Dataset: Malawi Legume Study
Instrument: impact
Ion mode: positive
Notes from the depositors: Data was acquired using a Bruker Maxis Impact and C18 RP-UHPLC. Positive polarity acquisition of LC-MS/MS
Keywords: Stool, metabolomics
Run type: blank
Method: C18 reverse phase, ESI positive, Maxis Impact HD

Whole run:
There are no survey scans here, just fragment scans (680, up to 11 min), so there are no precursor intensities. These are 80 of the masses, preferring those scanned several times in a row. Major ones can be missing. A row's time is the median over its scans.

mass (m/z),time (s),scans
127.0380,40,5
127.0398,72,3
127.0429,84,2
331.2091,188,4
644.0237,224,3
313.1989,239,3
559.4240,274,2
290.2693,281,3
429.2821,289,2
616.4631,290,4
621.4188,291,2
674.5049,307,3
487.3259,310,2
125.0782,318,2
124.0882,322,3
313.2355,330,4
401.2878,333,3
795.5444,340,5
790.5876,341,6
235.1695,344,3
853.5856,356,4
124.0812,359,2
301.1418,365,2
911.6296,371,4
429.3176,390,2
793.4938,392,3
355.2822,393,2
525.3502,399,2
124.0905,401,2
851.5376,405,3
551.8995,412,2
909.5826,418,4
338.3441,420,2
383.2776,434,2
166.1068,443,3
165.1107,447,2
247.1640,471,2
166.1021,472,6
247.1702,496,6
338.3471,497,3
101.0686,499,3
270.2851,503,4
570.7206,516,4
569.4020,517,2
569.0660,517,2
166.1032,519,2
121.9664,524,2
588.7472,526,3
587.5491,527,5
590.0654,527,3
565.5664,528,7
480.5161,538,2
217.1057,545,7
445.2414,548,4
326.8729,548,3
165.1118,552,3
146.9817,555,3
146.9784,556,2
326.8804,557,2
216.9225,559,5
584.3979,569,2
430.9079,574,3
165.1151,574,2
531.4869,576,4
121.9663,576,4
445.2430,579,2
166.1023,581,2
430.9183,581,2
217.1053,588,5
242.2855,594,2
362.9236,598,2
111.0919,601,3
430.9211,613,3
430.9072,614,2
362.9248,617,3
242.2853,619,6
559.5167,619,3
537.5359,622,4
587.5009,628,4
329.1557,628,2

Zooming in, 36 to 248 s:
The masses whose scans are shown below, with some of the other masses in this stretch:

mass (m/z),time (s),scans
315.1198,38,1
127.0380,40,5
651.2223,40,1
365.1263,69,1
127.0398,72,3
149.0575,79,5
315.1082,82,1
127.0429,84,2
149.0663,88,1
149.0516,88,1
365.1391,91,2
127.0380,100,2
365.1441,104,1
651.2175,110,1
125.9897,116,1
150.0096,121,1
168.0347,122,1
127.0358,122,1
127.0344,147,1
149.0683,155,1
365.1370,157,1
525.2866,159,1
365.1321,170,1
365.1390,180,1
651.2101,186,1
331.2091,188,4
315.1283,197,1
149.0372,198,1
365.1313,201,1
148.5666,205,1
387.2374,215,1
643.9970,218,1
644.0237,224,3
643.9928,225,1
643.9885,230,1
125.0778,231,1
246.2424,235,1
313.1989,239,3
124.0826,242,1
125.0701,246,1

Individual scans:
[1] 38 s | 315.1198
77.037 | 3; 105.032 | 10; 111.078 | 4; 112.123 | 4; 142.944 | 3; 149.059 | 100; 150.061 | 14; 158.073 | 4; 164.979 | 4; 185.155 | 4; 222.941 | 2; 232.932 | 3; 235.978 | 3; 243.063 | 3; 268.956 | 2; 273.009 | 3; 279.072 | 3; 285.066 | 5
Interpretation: Not annotated.

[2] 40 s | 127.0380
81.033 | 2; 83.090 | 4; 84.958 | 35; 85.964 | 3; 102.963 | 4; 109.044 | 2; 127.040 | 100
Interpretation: Best ion formula, uncertain: C6H7O3+. A better scan would help confirm this.

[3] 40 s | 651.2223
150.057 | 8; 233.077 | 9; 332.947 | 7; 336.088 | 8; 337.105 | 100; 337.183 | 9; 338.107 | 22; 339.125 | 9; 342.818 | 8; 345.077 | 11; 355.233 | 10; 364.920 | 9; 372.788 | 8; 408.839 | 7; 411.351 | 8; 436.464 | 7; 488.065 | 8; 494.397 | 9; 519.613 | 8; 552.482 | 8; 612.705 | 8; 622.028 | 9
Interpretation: Tentatively Diethylene glycol dibenzoate, O=C(OCCOCCOC(=O)c1ccccc1)c1ccccc1 or a related isomer (C18H18O5, [2M+Na]+). This ion alone may not settle the call. (p = 0.50).
Annotated peaks: 233.077 C11H14NaO4+

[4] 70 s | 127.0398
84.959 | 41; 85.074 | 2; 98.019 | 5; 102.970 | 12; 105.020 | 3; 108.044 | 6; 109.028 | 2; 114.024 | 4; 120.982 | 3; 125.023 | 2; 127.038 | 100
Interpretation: Best ion formula, uncertain: C6H7O3+.

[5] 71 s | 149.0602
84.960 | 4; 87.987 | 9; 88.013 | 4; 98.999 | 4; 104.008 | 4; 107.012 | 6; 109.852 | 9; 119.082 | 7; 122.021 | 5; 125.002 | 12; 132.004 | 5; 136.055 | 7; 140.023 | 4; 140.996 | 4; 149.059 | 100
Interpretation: Best ion formula, uncertain: C9H9O2+. A better scan would help confirm this.

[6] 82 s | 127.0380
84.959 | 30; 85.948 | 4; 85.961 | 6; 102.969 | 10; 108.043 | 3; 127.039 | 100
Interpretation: Reads as inorganic or metal-containing ion. (p = 0.80)

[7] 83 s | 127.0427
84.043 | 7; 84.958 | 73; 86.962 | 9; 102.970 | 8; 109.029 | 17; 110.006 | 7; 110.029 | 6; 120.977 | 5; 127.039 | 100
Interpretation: Reads as inorganic or metal-containing ion. (p = 0.80)

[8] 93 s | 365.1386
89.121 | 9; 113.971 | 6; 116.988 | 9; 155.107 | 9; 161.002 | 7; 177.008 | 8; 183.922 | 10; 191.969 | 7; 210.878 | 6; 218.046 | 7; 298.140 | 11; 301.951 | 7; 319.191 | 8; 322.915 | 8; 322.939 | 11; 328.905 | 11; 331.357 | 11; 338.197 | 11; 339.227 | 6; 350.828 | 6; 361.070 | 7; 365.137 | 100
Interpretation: Best ion formula, uncertain: C20H22NaO5+. This ion alone may not settle the call.

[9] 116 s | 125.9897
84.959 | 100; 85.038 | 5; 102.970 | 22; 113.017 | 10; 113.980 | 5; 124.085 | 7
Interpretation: Reads as inorganic or metal-containing ion. (p = 0.80)

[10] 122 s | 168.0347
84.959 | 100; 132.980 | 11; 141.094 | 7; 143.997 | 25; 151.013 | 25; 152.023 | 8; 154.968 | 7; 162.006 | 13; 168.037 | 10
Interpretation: Reads as inorganic or metal-containing ion. (p = 0.80)

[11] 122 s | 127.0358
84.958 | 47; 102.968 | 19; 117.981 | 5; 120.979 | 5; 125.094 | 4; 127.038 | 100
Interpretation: Reads as inorganic or metal-containing ion. (p = 0.80)

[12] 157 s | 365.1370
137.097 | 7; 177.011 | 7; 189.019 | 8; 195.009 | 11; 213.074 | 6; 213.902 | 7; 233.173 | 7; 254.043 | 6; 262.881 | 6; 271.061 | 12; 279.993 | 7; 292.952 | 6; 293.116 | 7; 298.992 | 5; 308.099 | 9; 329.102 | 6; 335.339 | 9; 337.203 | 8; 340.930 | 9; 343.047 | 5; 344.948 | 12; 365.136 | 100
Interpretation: Ion formula C20H22NaO5+; adduct and structure open. This ion alone may not settle the call.

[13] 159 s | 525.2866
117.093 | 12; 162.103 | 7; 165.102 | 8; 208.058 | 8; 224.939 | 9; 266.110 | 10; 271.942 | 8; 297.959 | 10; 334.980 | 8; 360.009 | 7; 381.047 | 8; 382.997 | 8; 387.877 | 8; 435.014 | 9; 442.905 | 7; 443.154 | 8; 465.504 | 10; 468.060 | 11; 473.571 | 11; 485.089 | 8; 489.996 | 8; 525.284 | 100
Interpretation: Best ion formula, uncertain: C22H46NaO12+. This ion alone may not settle the call.

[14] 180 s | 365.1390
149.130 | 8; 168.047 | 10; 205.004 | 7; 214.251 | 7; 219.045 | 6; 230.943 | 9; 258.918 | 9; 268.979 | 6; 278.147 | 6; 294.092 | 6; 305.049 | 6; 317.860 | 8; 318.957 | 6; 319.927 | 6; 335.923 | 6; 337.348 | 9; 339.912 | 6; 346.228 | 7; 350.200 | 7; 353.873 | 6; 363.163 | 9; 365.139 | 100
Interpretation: Ion formula C20H22NaO5+; adduct and structure open. This ion alone may not settle the call.

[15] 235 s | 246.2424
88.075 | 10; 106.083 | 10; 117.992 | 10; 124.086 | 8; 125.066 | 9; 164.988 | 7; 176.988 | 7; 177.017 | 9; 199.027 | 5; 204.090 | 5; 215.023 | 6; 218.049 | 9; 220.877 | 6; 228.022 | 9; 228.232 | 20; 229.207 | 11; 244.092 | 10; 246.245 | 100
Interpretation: Best ion formula, uncertain: C14H32NO2+.

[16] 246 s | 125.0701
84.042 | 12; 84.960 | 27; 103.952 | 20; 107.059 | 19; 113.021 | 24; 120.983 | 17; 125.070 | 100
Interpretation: Best ion formula, uncertain: C6H9N2O+. A better scan would help confirm this.

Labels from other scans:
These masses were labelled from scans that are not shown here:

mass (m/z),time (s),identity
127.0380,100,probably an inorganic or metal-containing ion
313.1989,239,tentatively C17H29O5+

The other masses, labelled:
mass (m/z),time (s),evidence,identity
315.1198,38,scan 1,unassigned
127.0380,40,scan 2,tentatively C6H7O3+
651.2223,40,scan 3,"tentatively Diethylene glycol dibenzoate or an isomer, C18H18O5 [2M+Na]+, usually a lab contaminant"
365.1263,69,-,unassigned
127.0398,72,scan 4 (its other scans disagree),tentatively C6H7O3+
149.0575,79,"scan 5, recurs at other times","tentatively C9H9O2+ (perhaps background, or a peak's tail)"
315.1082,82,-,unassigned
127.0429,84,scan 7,probably an inorganic or metal-containing ion
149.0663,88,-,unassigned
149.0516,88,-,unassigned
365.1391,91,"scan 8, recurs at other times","tentatively C20H22NaO5+ (perhaps background, or a peak's tail)"
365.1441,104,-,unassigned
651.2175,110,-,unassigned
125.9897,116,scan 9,probably an inorganic or metal-containing ion
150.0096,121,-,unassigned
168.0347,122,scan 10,probably an inorganic or metal-containing ion
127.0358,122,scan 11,probably an inorganic or metal-containing ion
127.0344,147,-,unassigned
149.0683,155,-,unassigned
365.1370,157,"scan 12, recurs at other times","probably C20H22NaO5+ (perhaps background, or a peak's tail)"
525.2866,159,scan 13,tentatively C22H46NaO12+
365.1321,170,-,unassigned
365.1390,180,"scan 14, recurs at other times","probably C20H22NaO5+ (perhaps background, or a peak's tail)"
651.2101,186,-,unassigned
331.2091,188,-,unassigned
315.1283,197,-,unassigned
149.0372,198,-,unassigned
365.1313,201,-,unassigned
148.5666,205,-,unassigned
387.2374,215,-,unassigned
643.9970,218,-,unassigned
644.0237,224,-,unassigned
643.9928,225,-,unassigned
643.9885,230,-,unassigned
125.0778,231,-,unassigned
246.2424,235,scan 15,tentatively C14H32NO2+
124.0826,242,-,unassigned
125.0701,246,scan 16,tentatively C6H9N2O+